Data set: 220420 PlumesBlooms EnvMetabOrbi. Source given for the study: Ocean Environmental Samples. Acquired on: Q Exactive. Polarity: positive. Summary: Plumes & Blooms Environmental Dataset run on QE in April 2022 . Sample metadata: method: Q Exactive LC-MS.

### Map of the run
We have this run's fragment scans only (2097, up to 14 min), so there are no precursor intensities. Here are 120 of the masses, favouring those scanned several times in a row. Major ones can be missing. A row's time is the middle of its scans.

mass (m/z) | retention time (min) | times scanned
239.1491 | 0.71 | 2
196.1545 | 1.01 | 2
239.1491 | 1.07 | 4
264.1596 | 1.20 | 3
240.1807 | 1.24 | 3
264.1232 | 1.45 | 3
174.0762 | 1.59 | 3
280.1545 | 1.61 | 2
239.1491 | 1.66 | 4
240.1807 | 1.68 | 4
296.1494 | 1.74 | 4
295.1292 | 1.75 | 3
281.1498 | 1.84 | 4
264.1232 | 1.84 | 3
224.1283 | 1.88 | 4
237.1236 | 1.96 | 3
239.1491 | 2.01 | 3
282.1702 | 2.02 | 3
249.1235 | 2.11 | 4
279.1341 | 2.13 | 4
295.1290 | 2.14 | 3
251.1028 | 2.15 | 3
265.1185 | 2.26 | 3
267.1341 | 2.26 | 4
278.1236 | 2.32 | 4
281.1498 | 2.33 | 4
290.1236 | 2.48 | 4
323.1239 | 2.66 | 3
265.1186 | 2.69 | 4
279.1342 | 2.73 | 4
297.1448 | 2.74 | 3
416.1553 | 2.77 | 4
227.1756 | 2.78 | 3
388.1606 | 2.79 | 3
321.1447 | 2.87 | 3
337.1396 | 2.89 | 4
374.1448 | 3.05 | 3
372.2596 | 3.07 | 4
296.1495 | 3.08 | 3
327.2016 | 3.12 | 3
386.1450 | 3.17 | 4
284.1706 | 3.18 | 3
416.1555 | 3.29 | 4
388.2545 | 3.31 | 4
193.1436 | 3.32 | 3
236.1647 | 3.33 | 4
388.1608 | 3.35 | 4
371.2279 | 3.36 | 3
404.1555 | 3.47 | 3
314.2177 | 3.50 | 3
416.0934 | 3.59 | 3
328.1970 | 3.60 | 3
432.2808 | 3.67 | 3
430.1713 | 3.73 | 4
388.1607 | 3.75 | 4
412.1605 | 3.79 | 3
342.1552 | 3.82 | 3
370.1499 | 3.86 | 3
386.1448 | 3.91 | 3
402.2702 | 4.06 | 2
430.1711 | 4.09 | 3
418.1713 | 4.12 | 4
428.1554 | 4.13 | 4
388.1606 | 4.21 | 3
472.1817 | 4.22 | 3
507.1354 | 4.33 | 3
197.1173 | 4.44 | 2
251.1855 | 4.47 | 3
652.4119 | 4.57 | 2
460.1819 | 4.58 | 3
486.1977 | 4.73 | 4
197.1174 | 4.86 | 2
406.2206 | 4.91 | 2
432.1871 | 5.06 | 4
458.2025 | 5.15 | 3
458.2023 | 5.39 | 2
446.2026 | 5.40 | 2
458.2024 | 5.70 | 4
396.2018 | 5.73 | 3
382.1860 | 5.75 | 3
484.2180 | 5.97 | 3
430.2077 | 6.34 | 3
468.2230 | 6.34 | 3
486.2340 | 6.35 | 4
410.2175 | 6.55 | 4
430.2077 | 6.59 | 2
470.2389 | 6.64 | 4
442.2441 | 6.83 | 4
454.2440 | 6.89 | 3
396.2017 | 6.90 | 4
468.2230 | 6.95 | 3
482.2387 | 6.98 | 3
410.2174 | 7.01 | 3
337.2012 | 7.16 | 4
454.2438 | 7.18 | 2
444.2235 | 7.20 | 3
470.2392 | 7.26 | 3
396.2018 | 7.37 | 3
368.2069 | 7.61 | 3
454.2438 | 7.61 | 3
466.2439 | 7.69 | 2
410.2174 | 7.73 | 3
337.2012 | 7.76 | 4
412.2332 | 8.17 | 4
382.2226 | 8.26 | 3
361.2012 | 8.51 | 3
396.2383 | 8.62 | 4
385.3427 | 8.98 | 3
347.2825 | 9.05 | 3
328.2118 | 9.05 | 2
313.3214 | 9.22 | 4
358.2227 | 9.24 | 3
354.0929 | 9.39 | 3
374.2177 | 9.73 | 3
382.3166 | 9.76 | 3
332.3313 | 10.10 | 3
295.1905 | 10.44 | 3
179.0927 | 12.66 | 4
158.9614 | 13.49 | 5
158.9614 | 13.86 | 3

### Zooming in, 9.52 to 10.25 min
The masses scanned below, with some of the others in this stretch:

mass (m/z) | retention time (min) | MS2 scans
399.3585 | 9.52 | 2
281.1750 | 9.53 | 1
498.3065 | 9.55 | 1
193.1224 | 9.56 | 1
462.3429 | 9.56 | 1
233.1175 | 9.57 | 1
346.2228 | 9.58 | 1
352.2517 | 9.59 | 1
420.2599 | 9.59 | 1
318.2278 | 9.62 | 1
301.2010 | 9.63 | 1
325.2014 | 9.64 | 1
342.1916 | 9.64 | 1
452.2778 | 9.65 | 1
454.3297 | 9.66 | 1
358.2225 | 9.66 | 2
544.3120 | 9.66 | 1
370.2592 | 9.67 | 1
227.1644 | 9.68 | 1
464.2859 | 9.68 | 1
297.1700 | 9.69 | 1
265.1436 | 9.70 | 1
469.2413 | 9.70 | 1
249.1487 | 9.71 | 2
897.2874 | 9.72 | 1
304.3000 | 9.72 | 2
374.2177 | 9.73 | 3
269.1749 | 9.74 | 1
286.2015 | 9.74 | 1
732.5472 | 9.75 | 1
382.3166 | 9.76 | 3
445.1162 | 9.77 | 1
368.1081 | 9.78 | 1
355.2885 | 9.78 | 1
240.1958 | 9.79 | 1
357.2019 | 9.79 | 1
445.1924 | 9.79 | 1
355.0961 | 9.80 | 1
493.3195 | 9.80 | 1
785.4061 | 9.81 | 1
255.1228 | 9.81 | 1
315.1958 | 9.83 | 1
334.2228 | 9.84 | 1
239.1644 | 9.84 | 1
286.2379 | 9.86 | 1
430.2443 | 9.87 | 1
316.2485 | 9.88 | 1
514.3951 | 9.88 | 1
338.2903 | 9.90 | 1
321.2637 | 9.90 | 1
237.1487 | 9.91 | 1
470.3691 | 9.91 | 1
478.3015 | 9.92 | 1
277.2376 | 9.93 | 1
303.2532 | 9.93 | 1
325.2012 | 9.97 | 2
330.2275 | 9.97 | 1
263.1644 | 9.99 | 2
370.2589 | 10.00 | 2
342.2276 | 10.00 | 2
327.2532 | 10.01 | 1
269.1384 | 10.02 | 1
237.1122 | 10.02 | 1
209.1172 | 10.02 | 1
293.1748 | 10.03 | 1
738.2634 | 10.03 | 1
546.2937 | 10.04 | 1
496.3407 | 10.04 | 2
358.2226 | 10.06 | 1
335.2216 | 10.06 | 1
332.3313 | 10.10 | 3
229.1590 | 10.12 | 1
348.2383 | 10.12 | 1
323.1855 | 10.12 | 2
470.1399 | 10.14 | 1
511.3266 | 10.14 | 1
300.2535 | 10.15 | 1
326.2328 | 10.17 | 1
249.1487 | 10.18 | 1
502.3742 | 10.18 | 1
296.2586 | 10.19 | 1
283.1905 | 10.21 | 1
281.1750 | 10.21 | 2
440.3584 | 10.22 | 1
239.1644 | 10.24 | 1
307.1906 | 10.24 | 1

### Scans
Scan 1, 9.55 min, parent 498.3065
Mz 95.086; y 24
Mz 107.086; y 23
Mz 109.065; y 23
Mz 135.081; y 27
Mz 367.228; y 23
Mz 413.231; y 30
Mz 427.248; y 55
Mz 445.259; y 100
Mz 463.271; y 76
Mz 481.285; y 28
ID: Ion C26H44NO8+, likely [M+NH4]+ of C26H40O8; structure open. Confidence 0.98.
Peak formulas, by exact mass:
m/z 95.086 C7H11+
m/z 107.086 C8H11+
m/z 109.065 C7H9O+
m/z 135.081 C9H11O+
m/z 367.228 C24H31O3+
m/z 427.248 C26H35O5+
m/z 445.259 C26H37O6+ (loss of 2 H2O + NH3)

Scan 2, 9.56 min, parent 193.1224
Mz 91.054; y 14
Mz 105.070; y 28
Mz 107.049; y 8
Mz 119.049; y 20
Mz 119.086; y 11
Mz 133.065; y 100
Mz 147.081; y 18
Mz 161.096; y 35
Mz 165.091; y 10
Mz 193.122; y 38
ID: The ion is C12H17O2+. Confidence 1.00.
Peak formulas, by exact mass:
m/z 91.054 C7H7+ (loss of C5H10O2)
m/z 105.070 C8H9+ (loss of C4H8O2)
m/z 107.049 C7H7O+ (loss of C5H10O)
m/z 119.049 C8H7O+ (loss of C4H10O)
m/z 119.086 C9H11+ (loss of C3H6O2)
m/z 133.065 C9H9O+ (loss of C3H8O)
m/z 147.081 C10H11O+ (loss of C2H6O)
m/z 161.096 C11H13O+ (loss of CH4O)
m/z 165.091 C10H13O2+ (loss of C2H4)
m/z 193.122 precursor

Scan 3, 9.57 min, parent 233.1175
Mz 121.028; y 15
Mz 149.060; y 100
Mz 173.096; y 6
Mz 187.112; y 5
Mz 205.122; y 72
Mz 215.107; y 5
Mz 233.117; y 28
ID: The ion is C14H17O3+. Confidence 1.00.
Peak formulas, by exact mass:
m/z 121.028 C7H5O2+ (loss of C7H12O)
m/z 149.060 C9H9O2+ (loss of C5H8O)
m/z 173.096 C12H13O+ (loss of C2H4O2)
m/z 187.112 C13H15O+ (loss of CH2O2)
m/z 205.122 C13H17O2+ (loss of CO)
m/z 215.107 C14H15O2+ (loss of H2O)
m/z 233.117 precursor

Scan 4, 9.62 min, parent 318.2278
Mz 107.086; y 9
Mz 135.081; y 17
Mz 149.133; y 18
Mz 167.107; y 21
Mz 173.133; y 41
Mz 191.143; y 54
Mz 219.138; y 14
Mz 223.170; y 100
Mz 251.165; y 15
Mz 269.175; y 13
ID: The ion is C16H32NO5+. Confidence 1.00.
Peak formulas, by exact mass:
m/z 107.086 C8H11+
m/z 135.081 C9H11O+
m/z 149.133 C11H17+
m/z 167.107 C10H15O2+
m/z 173.133 C13H17+
m/z 191.143 C13H19O+
m/z 219.138 C14H19O2+
m/z 223.170 C14H23O2+
m/z 251.165 C15H23O3+
m/z 269.175 C15H25O4+

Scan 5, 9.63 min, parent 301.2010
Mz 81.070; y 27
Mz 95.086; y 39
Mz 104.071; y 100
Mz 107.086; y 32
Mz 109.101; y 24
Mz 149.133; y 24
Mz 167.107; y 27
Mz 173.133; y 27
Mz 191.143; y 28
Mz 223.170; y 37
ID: Ion C16H29O5+, likely [M+H]+ of C16H28O5; structure open. Confidence 0.86.
Peak formulas, by exact mass:
m/z 81.070 C6H9+
m/z 95.086 C7H11+
m/z 107.086 C8H11+ (loss of C8H18O5)
m/z 109.101 C8H13+ (loss of C8H16O5)
m/z 149.133 C11H17+ (loss of C5H12O5)
m/z 167.107 C10H15O2+ (loss of C6H14O3)
m/z 173.133 C13H17+
m/z 191.143 C13H19O+
m/z 223.170 C14H23O2+ (loss of C2H6O3)

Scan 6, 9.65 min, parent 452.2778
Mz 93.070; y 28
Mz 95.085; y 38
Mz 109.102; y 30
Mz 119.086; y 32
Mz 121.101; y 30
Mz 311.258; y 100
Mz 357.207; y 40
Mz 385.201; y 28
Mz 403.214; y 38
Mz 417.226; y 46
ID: [M+H]+ of LPE 16:1, C21H42NO7P (rule-based lipid annotation). The chain is known only by its carbons and double bonds.
Peak formulas, by exact mass:
m/z 93.070 C7H9+
m/z 95.085 C7H11+
m/z 109.102 C8H13+
m/z 119.086 C9H11+
m/z 121.101 C9H13+
m/z 311.258 C19H35O3+ (loss of C2H8NO4P)
m/z 357.207 C18H32NO4P+•

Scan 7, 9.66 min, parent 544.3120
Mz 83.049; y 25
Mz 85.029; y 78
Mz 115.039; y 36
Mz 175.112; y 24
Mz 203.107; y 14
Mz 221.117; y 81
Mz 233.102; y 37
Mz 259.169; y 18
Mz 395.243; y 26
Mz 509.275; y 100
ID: Ion C27H46NO10+, likely [M+NH4]+ of C27H42O10; structure open. Confidence 0.99.
Peak formulas, by exact mass:
m/z 83.049 C5H7O+
m/z 85.029 C4H5O2+
m/z 115.039 C5H7O3+
m/z 175.112 C12H15O+
m/z 203.107 C13H15O2+
m/z 221.117 C13H17O3+
m/z 233.102 C10H17O6+
m/z 259.169 C17H23O2+
m/z 395.243 C22H35O6+ (loss of C5H11NO4)
m/z 509.275 C27H41O9+ (loss of H2O + NH3)

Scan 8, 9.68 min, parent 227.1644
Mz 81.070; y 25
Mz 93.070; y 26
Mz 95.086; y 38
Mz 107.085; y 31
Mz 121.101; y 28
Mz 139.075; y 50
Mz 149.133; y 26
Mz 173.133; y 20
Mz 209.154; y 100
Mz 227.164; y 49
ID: The ion is C13H23O3+. Confidence 1.00.
Peak formulas, by exact mass:
m/z 81.070 C6H9+ (loss of C7H14O3)
m/z 93.070 C7H9+ (loss of C6H14O3)
m/z 95.086 C7H11+ (loss of C6H12O3)
m/z 107.085 C8H11+ (loss of C5H12O3)
m/z 121.101 C9H13+ (loss of C4H10O3)
m/z 139.075 C8H11O2+ (loss of C5H12O)
m/z 149.133 C11H17+ (loss of C2H6O3)
m/z 173.133 C13H17+ (loss of 3 H2O)
m/z 209.154 C13H21O2+ (loss of H2O)
m/z 227.164 precursor

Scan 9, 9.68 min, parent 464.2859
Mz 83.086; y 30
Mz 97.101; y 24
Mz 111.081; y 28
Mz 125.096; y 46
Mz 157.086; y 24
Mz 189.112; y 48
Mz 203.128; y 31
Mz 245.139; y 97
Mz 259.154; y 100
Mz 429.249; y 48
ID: Ion C22H42NO9+, likely [M+NH4]+ of C22H38O9; structure open. Confidence 0.97.
Chance of each structure for C22H38O9 [M+NH4]+:
COC(=O)CCCCCCCC(=O)OCC(O)COC(=O)CCCCCCCC(=O)O (in silico): 0.05
COC(=O)CCCCCCCC(=O)OC(CO)COC(=O)CCCCCCCC(=O)O (in silico): 0.04
COC(=O)CCCCCCCC(=O)OCC(CO)OC(=O)CCCCCCCC(=O)O (in silico): 0.04
something else: 0.87
Peak formulas, by exact mass:
m/z 83.086 C6H11+
m/z 97.101 C7H13+
m/z 111.081 C7H11O+
m/z 125.096 C8H13O+
m/z 157.086 C8H13O3+
m/z 189.112 C9H17O4+
m/z 203.128 C10H19O4+
m/z 245.139 C12H21O5+
m/z 259.154 C13H23O5+
m/z 429.249 C22H37O8+ (loss of H2O + NH3)

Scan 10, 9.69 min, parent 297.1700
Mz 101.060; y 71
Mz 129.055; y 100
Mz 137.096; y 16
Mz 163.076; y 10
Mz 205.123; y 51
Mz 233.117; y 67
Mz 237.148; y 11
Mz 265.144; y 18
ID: Ion C16H25O5+, likely [M+H]+ of C16H24O5; structure open. Confidence 0.92.
Peak formulas, by exact mass:
m/z 101.060 C5H9O2+ (loss of C11H16O3)
m/z 129.055 C6H9O3+ (loss of C10H16O2)
m/z 137.096 C9H13O+ (loss of C7H12O4)
m/z 163.076 C10H11O2+ (loss of C6H14O3)
m/z 205.123 C13H17O2+ (loss of C3H8O3)
m/z 233.117 C14H17O3+
m/z 237.148 C14H21O3+ (loss of C2H4O2)
m/z 265.144 C15H21O4+ (loss of CH4O)

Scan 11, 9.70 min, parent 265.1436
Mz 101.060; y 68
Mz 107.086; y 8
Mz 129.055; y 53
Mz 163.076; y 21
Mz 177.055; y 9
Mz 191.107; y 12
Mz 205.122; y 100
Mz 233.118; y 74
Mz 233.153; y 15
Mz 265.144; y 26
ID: The ion is C15H21O4+. Confidence 1.00.
Peak formulas, by exact mass:
m/z 101.060 C5H9O2+ (loss of C10H12O2)
m/z 107.086 C8H11+ (loss of C7H10O4)
m/z 129.055 C6H9O3+ (loss of C9H12O)
m/z 163.076 C10H11O2+ (loss of C5H10O2)
m/z 177.055 C10H9O3+ (loss of C5H12O)
m/z 191.107 C12H15O2+ (loss of C3H6O2)
m/z 205.122 C13H17O2+ (loss of C2H4O2)
m/z 233.118 C14H17O3+ (loss of CH4O)
m/z 265.144 precursor

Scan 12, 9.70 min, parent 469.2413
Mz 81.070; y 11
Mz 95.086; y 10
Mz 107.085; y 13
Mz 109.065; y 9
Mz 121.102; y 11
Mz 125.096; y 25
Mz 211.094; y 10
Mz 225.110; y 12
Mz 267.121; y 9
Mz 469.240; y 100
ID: Appears at about the same time as scan 9, and the two masses fit one molecule, C22H38O9, as [M+NH4]+ there and [M+Na]+ here. That would make the ion C22H38NaO9+.
Peak formulas, by exact mass:
m/z 81.070 C6H9+
m/z 95.086 C7H11+
m/z 107.085 C8H11+
m/z 109.065 C7H9O+
m/z 121.102 C9H13+
m/z 125.096 C8H13O+
m/z 211.094 C9H16NaO4+
m/z 225.110 C10H18NaO4+
m/z 267.121 C12H20NaO5+
m/z 469.240 precursor

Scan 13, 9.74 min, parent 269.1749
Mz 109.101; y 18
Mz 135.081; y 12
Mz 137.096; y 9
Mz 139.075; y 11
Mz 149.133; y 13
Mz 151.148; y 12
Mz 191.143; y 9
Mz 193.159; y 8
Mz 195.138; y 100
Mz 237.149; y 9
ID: The ion is C15H25O4+. Confidence 1.00.
Peak formulas, by exact mass:
m/z 109.101 C8H13+ (loss of C7H12O4)
m/z 135.081 C9H11O+ (loss of C6H14O3)
m/z 137.096 C9H13O+ (loss of C6H12O3)
m/z 139.075 C8H11O2+ (loss of C7H14O2)
m/z 149.133 C11H17+ (loss of C4H8O4)
m/z 151.148 C11H19+ (loss of C4H6O4)
m/z 191.143 C13H19O+ (loss of C2H6O3)
m/z 193.159 C13H21O+ (loss of C2H4O3)
m/z 195.138 C12H19O2+ (loss of C3H6O2)
m/z 237.149 C14H21O3+ (loss of CH4O)

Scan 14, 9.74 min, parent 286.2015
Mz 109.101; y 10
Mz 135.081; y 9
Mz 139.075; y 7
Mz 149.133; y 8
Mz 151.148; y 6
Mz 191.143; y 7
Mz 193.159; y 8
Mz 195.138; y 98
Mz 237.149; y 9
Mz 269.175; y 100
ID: The ion is C15H28NO4+. Confidence 1.00.
Peak formulas, by exact mass:
m/z 109.101 C8H13+ (loss of C7H15NO4)
m/z 135.081 C9H11O+
m/z 139.075 C8H11O2+ (loss of C7H17NO2)
m/z 149.133 C11H17+ (loss of C4H11NO4)
m/z 151.148 C11H19+ (loss of C4H9NO4)
m/z 191.143 C13H19O+
m/z 193.159 C13H21O+ (loss of C2H7NO3)
m/z 195.138 C12H19O2+ (loss of C3H9NO2)
m/z 237.149 C14H21O3+
m/z 269.175 C15H25O4+ (loss of NH3)

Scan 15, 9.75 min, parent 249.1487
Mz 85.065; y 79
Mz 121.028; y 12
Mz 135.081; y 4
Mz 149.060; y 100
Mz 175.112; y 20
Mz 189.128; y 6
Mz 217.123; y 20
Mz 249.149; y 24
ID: The ion is C15H21O3+. Confidence 1.00.
Peak formulas, by exact mass:
m/z 85.065 C5H9O+ (loss of C10H12O2)
m/z 121.028 C7H5O2+ (loss of C8H16O)
m/z 135.081 C9H11O+ (loss of C6H10O2)
m/z 149.060 C9H9O2+ (loss of C6H12O)
m/z 175.112 C12H15O+ (loss of C3H6O2)
m/z 189.128 C13H17O+ (loss of C2H4O2)
m/z 217.123 C14H17O2+ (loss of CH4O)
m/z 249.149 precursor

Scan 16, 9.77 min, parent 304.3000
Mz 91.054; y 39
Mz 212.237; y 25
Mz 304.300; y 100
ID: The ion is C21H38N+. Confidence 1.00.
Peak formulas, by exact mass:
m/z 91.054 C7H7+
m/z 212.237 C14H30N+ (loss of C7H8)
m/z 304.300 precursor

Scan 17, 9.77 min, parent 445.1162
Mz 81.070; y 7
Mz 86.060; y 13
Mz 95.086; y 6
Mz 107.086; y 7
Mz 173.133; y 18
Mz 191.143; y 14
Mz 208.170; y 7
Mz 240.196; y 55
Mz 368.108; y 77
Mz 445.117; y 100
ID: By mass alone: 173.133 C13H17+, 107.086 C8H11+, 95.086 C7H11+, 86.060 C4H8NO+, 81.070 C6H9+.

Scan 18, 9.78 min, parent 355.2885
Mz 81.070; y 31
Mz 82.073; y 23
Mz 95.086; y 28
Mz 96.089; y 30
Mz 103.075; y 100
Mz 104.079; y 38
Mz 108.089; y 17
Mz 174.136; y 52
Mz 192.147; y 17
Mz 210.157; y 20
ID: By mass alone: 103.075 C5H11O2+, 95.086 C7H11+, 81.070 C6H9+.

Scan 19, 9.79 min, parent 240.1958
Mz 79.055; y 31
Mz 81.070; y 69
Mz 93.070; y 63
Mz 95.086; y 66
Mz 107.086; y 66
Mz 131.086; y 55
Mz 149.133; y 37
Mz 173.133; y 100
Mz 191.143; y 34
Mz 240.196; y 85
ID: Tentative composition C14H26NO2+. Confidence 0.56.
Peak formulas, by exact mass:
m/z 79.055 C6H7+ (loss of C8H19NO2)
m/z 81.070 C6H9+ (loss of C8H17NO2)
m/z 93.070 C7H9+ (loss of C7H17NO2)
m/z 95.086 C7H11+ (loss of C7H15NO2)
m/z 107.086 C8H11+ (loss of C6H15NO2)
m/z 131.086 C10H11+
m/z 149.133 C11H17+ (loss of C3H9NO2)
m/z 173.133 C13H17+
m/z 191.143 C13H19O+
m/z 240.196 precursor

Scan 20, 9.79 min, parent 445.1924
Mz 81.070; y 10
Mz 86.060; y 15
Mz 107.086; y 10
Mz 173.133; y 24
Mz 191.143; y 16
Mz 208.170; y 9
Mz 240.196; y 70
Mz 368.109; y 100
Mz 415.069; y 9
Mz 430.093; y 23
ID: By mass alone: 173.133 C13H17+, 107.086 C8H11+, 86.060 C4H8NO+, 81.070 C6H9+. Ranked ion formulas (unconfirmed): C27H26FN2O3+ 0.10.

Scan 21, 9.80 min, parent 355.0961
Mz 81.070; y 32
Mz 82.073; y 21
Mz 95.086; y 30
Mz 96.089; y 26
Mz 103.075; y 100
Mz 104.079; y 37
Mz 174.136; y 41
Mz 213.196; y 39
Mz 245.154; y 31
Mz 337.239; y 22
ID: By mass alone: 103.075 C5H11O2+, 95.086 C7H11+, 81.070 C6H9+.

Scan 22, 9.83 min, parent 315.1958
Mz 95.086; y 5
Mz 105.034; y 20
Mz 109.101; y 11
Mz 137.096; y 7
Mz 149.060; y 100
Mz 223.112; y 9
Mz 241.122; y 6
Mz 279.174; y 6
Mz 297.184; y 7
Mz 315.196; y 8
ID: The ion is C20H27O3+. Confidence 1.00.
Peak formulas, by exact mass:
m/z 95.086 C7H11+
m/z 105.034 C7H5O+
m/z 109.101 C8H13+
m/z 137.096 C9H13O+ (loss of C11H14O2)
m/z 149.060 C9H9O2+ (loss of C11H18O)
m/z 241.122 C16H17O2+ (loss of C4H10O)
m/z 279.174 C20H23O+ (loss of 2 H2O)
m/z 297.184 C20H25O2+ (loss of H2O)
m/z 315.196 precursor

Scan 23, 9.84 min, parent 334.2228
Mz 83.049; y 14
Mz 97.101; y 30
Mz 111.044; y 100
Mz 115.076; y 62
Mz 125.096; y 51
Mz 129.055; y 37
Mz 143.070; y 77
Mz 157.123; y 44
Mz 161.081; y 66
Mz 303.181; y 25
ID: Ion C16H32NO6+, likely [M+NH4]+ of C16H28O6; structure open. Confidence 1.00.
Peak formulas, by exact mass:
m/z 83.049 C5H7O+
m/z 97.101 C7H13+
m/z 111.044 C6H7O2+
m/z 115.076 C6H11O2+
m/z 125.096 C8H13O+
m/z 129.055 C6H9O3+
m/z 143.070 C7H11O3+ (loss of C9H21NO3)
m/z 157.123 C9H17O2+ (loss of C7H15NO4)
m/z 161.081 C7H13O4+ (loss of C9H19NO2)
m/z 303.181 C15H27O6+ (loss of CH5N)

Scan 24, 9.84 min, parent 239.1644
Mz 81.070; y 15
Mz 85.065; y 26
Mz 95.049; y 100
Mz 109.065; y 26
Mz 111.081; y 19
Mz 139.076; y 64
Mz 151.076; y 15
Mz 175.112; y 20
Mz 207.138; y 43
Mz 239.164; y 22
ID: The ion is C14H23O3+. Confidence 1.00.
Peak formulas, by exact mass:
m/z 81.070 C6H9+ (loss of C8H14O3)
m/z 85.065 C5H9O+ (loss of C9H14O2)
m/z 95.049 C6H7O+ (loss of C8H16O2)
m/z 109.065 C7H9O+ (loss of C7H14O2)
m/z 111.081 C7H11O+ (loss of C7H12O2)
m/z 139.076 C8H11O2+ (loss of C6H12O)
m/z 151.076 C9H11O2+ (loss of C5H12O)
m/z 175.112 C12H15O+
m/z 207.138 C13H19O2+ (loss of CH4O)
m/z 239.164 precursor

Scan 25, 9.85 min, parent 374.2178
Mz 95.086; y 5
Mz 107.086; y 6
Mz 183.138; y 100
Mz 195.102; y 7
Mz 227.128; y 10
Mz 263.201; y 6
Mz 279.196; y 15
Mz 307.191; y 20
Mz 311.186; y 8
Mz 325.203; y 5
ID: Ion C18H32NO7+, likely [M+NH4]+ of C18H28O7; structure open. A better scan would help confirm this. Confidence 0.78.
Peak formulas, by exact mass:
m/z 95.086 C7H11+
m/z 107.086 C8H11+
m/z 183.138 C11H19O2+ (loss of C7H13NO5)
m/z 195.102 C11H15O3+ (loss of C7H17NO4)
m/z 227.128 C12H19O4+ (loss of C6H13NO3)
m/z 263.201 C17H27O2+ (loss of CH5NO5)
m/z 279.196 C17H27O3+ (loss of CH5NO4)
m/z 311.186 C17H27O5+ (loss of CH5NO2)

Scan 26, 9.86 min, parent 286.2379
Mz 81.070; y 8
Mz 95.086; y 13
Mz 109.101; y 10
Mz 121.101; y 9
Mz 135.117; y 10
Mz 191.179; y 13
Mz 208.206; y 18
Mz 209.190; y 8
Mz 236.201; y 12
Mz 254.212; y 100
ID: The ion is C16H32NO3+. Confidence 1.00.
Peak formulas, by exact mass:
m/z 81.070 C6H9+
m/z 95.086 C7H11+ (loss of C9H21NO3)
m/z 109.101 C8H13+ (loss of C8H19NO3)
m/z 121.101 C9H13+
m/z 135.117 C10H15+
m/z 191.179 C14H23+
m/z 208.206 C14H26N+ (loss of C2H6O3)
m/z 209.190 C14H25O+ (loss of C2H7NO2)
m/z 236.201 C15H26NO+
m/z 254.212 C15H28NO2+ (loss of CH4O)

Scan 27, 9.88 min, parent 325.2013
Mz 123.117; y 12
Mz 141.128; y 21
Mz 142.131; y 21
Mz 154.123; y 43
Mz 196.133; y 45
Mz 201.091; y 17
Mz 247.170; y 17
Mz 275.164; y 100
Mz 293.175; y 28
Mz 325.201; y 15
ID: Ion C18H29O5+, likely [M+H]+ of C18H28O5; structure open. Confidence 0.72.
Peak formulas, by exact mass:
m/z 123.117 C9H15+
m/z 141.128 C9H17O+ (loss of C9H12O4)
m/z 247.170 C16H23O2+ (loss of C2H6O3)
m/z 275.164 C17H23O3+
m/z 293.175 C17H25O4+ (loss of CH4O)
m/z 325.201 precursor

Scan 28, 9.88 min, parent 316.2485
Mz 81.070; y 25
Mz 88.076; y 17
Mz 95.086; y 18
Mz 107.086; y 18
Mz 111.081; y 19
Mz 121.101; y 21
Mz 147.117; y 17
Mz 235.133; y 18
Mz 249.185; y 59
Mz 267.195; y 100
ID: Ion C17H34NO4+, likely [M+NH4]+ of C17H30O4; structure open. A better scan would help confirm this. Confidence 0.90.
Peak formulas, by exact mass:
m/z 81.070 C6H9+
m/z 95.086 C7H11+
m/z 107.086 C8H11+
m/z 111.081 C7H11O+
m/z 121.101 C9H13+
m/z 147.117 C11H15+
m/z 249.185 C16H25O2+
m/z 267.195 C16H27O3+

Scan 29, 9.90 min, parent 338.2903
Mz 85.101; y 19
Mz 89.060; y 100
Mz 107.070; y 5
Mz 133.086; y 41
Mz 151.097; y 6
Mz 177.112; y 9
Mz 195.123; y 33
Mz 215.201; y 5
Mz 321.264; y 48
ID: Ion C17H40NO5+, likely [M+NH4]+ of C17H36O5; structure open. Confidence 1.00. Likely class: Organooxygen compounds.
Chance of each structure for C17H36O5 [M+NH4]+:
2-[2-[2-(2-nonoxyethoxy)ethoxy]ethoxy]ethanol, CCCCCCCCCOCCOCCOCCOCCO: 0.34
2-[2-[2-[2-(7-methyloctoxy)ethoxy]ethoxy]ethoxy]ethanol, CC(C)CCCCCCOCCOCCOCCOCCO: 0.06
something else: 0.60
Peak formulas, by exact mass:
m/z 85.101 C6H13+
m/z 107.070 C4H11O3+
m/z 151.097 C6H15O4+ (loss of C11H25NO)
m/z 195.123 C8H19O5+ (loss of C9H21N)
m/z 321.264 C17H37O5+ (loss of NH3)

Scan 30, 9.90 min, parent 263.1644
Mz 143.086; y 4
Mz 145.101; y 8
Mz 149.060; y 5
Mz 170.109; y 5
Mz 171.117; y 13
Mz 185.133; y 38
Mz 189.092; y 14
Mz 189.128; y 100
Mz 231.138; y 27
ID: The ion is C16H23O3+. Confidence 1.00.
Peak formulas, by exact mass:
m/z 143.086 C11H11+ (loss of C5H12O3)
m/z 145.101 C11H13+ (loss of C5H10O3)
m/z 149.060 C9H9O2+ (loss of C7H14O)
m/z 171.117 C13H15+ (loss of C3H8O3)
m/z 185.133 C14H17+ (loss of C2H6O3)
m/z 189.092 C12H13O2+ (loss of C4H10O)
m/z 189.128 C13H17O+ (loss of C3H6O2)
m/z 231.138 C15H19O2+ (loss of CH4O)

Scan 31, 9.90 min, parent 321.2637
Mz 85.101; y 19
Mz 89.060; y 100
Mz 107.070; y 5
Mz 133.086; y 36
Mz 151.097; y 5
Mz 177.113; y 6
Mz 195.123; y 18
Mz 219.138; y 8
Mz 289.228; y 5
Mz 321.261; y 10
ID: Elutes with scan 29, and together they fit one molecule, C17H36O5, as [M+NH4]+ there and [M+H]+ here. The ion is then C17H37O5+.
Chance of each structure for C17H36O5 [M+H]+:
2-[2-[2-(2-nonoxyethoxy)ethoxy]ethoxy]ethanol, CCCCCCCCCOCCOCCOCCOCCO: 0.49
2-[2-[2-[2-(7-methyloctoxy)ethoxy]ethoxy]ethoxy]ethanol, CC(C)CCCCCCOCCOCCOCCOCCO: 0.04
2-[2-[2-[2-(2-methyloctoxy)ethoxy]ethoxy]ethoxy]ethanol, CCCCCCC(C)COCCOCCOCCOCCO: 0.04
2-[2-[2-[2-(3-methyloctoxy)ethoxy]ethoxy]ethoxy]ethanol, CCCCCC(C)CCOCCOCCOCCOCCO: 0.04
2-[2-[2-[2-(6-methyloctoxy)ethoxy]ethoxy]ethoxy]ethanol, CCC(C)CCCCCOCCOCCOCCOCCO: 0.03
something else: 0.36
Peak formulas, by exact mass:
m/z 85.101 C6H13+
m/z 107.070 C4H11O3+
m/z 151.097 C6H15O4+ (loss of C11H22O)
m/z 195.123 C8H19O5+ (loss of C9H18)
m/z 321.261 precursor

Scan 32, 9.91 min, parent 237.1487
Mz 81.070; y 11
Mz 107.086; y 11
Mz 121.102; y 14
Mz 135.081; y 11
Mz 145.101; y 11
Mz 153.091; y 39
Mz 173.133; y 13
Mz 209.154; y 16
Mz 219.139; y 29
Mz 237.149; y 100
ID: Level 3: related to the [M+H]+ ion of Terrecyclic Acid, C=C1C(=O)CC2C3CCC(C(=O)O)C12CC3(C)C, with -C (-12.0000 Da). Likely C14H20O3, observed as [M+H]+. The scaffold is a hypothesis.
Peak formulas, by exact mass:
m/z 81.070 C6H9+ (loss of C8H12O3)
m/z 107.086 C8H11+ (loss of C6H10O3)
m/z 121.102 C9H13+ (loss of C5H8O3)
m/z 135.081 C9H11O+ (loss of C5H10O2)
m/z 145.101 C11H13+ (loss of C3H8O3)
m/z 153.091 C9H13O2+ (loss of C5H8O)
m/z 173.133 C13H17+ (loss of CH2O2 + H2O)
m/z 209.154 C13H21O2+ (loss of CO)
m/z 219.139 C14H19O2+ (loss of H2O)
m/z 237.149 precursor

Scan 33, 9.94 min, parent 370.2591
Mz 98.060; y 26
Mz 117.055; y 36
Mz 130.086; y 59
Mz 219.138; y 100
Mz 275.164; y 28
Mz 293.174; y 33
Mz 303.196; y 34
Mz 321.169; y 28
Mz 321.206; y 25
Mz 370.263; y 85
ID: Ranked ion formulas (unconfirmed): C20H36NO5+ 0.70. Assuming C20H36NO5+: fragments: 321.206 C19H29O4+, 303.196 C19H27O3+, 293.174 C17H25O4+, 275.164 C17H23O3+, 130.086 C6H12NO2+, 117.055 C5H9O3+, 98.060 C5H8NO+.

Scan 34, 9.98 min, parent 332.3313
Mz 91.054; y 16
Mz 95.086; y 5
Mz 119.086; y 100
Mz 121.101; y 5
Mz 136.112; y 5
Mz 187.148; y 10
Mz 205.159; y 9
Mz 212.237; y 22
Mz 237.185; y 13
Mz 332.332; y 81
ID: [M]+ of C23H42N; a weak lead is dodecyl-[(4-ethylphenyl)methyl]-dimethylazanium, CCCCCCCCCCCC[N+](C)(C)Cc1ccc(CC)cc1 or something close to it. Confidence 0.65.
Peak formulas, by exact mass:
m/z 91.054 C7H7+
m/z 95.086 C7H11+
m/z 119.086 C9H11+
m/z 121.101 C9H13+
m/z 136.112 C9H14N+ (loss of C14H28)
m/z 212.237 C14H30N+ (loss of C9H12)
m/z 332.332 precursor

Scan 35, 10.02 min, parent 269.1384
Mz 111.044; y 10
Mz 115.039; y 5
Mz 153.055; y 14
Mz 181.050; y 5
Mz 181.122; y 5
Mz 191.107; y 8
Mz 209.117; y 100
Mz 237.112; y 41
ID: The ion is C14H21O5+. Confidence 1.00.
Peak formulas, by exact mass:
m/z 111.044 C6H7O2+ (loss of C8H14O3)
m/z 115.039 C5H7O3+ (loss of C9H14O2)
m/z 153.055 C8H9O3+ (loss of C6H12O2)
m/z 181.050 C9H9O4+ (loss of C5H12O)
m/z 181.122 C11H17O2+ (loss of C3H4O3)
m/z 191.107 C12H15O2+ (loss of C2H6O3)
m/z 209.117 C12H17O3+ (loss of C2H4O2)
m/z 237.112 C13H17O4+ (loss of CH4O)

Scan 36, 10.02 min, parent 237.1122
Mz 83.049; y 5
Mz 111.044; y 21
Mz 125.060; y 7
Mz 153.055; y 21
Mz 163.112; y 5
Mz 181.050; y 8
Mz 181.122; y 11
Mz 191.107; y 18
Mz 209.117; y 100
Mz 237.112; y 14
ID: The ion is C13H17O4+. Confidence 0.99.
Peak formulas, by exact mass:
m/z 83.049 C5H7O+ (loss of C8H10O3)
m/z 111.044 C6H7O2+ (loss of C7H10O2)
m/z 125.060 C7H9O2+ (loss of C6H8O2)
m/z 153.055 C8H9O3+ (loss of C5H8O)
m/z 163.112 C11H15O+ (loss of C2H2O3)
m/z 181.050 C9H9O4+ (loss of C4H8)
m/z 181.122 C11H17O2+ (loss of C2O2)
m/z 191.107 C12H15O2+ (loss of CH2O2)
m/z 209.117 C12H17O3+ (loss of CO)
m/z 237.112 precursor

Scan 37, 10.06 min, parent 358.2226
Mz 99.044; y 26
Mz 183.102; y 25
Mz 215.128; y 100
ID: Tentative composition C18H32NO6+. A better scan would help confirm this. Confidence 0.80.
Peak formulas, by exact mass:
m/z 99.044 C5H7O2+
m/z 183.102 C10H15O3+ (loss of C8H17NO3)
m/z 215.128 C11H19O4+ (loss of C7H13NO2)

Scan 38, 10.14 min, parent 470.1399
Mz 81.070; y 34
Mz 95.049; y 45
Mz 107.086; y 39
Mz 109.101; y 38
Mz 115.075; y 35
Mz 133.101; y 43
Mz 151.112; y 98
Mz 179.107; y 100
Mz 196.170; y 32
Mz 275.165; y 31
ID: By mass alone: 151.112 C10H15O+, 133.101 C10H13+, 115.075 C6H11O2+, 109.101 C8H13+, 107.086 C8H11+, 95.049 C6H7O+, 81.070 C6H9+. Ranked ion formulas (unconfirmed): C15H30NNaO12P+ 0.12.

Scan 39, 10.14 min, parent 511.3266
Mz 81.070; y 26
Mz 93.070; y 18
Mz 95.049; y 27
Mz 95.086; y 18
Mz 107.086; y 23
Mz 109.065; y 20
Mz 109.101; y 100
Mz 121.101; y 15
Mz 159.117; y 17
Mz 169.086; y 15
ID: Ion C28H47O8+, likely [M+H]+ of C28H46O8; structure open. Confidence 0.92.
Peak formulas, by exact mass:
m/z 81.070 C6H9+
m/z 93.070 C7H9+
m/z 95.049 C6H7O+
m/z 95.086 C7H11+
m/z 107.086 C8H11+
m/z 109.065 C7H9O+
m/z 109.101 C8H13+
m/z 121.101 C9H13+
m/z 159.117 C12H15+
m/z 169.086 C9H13O3+

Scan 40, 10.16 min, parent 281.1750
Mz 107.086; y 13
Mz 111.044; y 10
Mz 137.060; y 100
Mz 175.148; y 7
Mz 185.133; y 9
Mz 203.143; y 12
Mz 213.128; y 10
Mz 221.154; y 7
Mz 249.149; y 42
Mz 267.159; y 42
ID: Ion C16H25O4+, likely [M+H]+ of C16H24O4; structure open. Confidence 0.86.
Peak formulas, by exact mass:
m/z 107.086 C8H11+ (loss of C8H14O4)
m/z 111.044 C6H7O2+ (loss of C10H18O2)
m/z 137.060 C8H9O2+ (loss of C8H16O2)
m/z 175.148 C13H19+ (loss of C3H6O4)
m/z 185.133 C14H17+
m/z 203.143 C14H19O+ (loss of C2H6O3)
m/z 213.128 C15H17O+
m/z 221.154 C14H21O2+ (loss of C2H4O2)
m/z 249.149 C15H21O3+ (loss of CH4O)
m/z 267.159 C15H23O4+ (loss of CH2)

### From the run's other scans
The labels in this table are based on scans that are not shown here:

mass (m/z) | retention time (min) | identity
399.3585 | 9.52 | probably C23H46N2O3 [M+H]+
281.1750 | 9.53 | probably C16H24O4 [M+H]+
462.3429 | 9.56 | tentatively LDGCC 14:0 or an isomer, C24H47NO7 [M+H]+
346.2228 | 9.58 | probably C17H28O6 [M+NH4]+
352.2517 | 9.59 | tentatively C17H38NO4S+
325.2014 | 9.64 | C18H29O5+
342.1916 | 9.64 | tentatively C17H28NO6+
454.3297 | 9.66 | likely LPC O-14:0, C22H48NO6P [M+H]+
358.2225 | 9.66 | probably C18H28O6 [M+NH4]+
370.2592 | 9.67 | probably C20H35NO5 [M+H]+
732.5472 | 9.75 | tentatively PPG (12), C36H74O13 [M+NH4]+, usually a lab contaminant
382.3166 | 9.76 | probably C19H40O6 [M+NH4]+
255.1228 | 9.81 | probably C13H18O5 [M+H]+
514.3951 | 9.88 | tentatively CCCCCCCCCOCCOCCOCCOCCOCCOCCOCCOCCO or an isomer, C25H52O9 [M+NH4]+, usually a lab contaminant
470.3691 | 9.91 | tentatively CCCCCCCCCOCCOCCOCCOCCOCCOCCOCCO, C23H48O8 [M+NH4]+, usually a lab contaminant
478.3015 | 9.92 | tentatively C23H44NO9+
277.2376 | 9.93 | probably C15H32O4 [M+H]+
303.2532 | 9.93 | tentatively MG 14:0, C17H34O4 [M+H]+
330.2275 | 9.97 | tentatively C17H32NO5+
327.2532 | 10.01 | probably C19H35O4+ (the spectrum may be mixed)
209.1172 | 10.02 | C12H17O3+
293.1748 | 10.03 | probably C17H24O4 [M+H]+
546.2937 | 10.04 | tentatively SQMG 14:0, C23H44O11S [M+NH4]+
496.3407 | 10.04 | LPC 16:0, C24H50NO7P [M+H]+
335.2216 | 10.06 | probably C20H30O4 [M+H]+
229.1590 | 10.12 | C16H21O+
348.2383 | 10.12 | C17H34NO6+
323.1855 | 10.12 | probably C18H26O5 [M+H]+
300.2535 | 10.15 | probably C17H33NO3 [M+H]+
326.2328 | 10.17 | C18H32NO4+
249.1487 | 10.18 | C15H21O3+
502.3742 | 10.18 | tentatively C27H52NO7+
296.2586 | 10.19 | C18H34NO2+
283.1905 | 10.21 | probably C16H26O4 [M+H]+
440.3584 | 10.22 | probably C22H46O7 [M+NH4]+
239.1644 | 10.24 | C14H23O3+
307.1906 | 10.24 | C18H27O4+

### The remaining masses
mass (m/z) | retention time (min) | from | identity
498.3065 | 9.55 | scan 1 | probably C26H40O8 [M+NH4]+
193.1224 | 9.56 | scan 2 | C12H17O2+
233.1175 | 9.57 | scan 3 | C14H17O3+
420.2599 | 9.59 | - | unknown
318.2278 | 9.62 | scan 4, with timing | probably [M+NH4]+ of the molecule that gives 301.2010 (C16H28O5)
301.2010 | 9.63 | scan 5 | probably C16H28O5 [M+H]+
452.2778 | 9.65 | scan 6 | LPE 16:1, C21H42NO7P [M+H]+
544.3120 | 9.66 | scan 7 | probably C27H42O10 [M+NH4]+
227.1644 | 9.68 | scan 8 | C13H23O3+
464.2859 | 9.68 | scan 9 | probably C22H38O9 [M+NH4]+
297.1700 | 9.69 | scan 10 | probably C16H24O5 [M+H]+
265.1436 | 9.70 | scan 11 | C15H21O4+
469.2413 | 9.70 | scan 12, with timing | probably [M+Na]+ of the molecule that gives 464.2859 (C22H38O9)
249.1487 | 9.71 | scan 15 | C15H21O3+
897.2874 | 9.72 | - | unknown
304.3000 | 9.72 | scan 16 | C21H38N+
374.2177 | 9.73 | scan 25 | probably C18H28O7 [M+NH4]+
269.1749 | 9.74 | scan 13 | C15H25O4+
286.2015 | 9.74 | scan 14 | C15H28NO4+
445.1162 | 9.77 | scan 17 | unknown
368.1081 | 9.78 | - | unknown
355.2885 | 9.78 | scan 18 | unknown
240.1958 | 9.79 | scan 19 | tentatively C14H26NO2+
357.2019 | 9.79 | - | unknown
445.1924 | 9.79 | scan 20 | unknown
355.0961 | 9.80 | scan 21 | unknown
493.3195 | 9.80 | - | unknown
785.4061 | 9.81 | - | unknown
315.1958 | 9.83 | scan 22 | C20H27O3+
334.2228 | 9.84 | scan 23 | probably C16H28O6 [M+NH4]+
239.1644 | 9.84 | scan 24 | C14H23O3+
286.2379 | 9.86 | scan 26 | C16H32NO3+
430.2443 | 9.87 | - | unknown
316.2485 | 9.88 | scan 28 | probably C17H30O4 [M+NH4]+
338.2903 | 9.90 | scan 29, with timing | probably [M+NH4]+ of the molecule that gives 321.2637 (C17H36O5)
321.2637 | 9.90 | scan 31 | probably C17H36O5 [M+H]+
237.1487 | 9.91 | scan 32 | probably C14H20O3 [M+H]+
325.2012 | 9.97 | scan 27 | probably C18H28O5 [M+H]+
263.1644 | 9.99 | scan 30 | C16H23O3+
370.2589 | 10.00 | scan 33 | unknown
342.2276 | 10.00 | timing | probably [M+NH4]+ of the molecule that gives 325.2012 (C18H28O5)
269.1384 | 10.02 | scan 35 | C14H21O5+
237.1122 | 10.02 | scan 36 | C13H17O4+
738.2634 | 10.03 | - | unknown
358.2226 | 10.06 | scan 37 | tentatively C18H32NO6+
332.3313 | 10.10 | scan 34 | tentatively dodecyl-[(4-ethylphenyl)methyl]-dimethylazanium or an isomer, C23H42N [M]+, usually a lab contaminant
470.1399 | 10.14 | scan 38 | unknown
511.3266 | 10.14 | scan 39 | probably C28H46O8 [M+H]+
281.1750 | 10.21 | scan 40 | probably C16H24O4 [M+H]+

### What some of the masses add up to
- At 9.63 min, 2 masses probably come from one molecule, C16H28O5: 301.2010 [M+H]+ and 318.2278 [M+NH4]+.
- At 9.68 min, 2 masses probably come from one molecule, C22H38O9: 464.2859 [M+NH4]+ and 469.2413 [M+Na]+.
- At 9.90 min, 2 masses probably come from one molecule, C17H36O5: 321.2637 [M+H]+ and 338.2903 [M+NH4]+.
- At 9.97 min, 2 masses probably come from one molecule, C18H28O5: 325.2012 [M+H]+ and 342.2276 [M+NH4]+.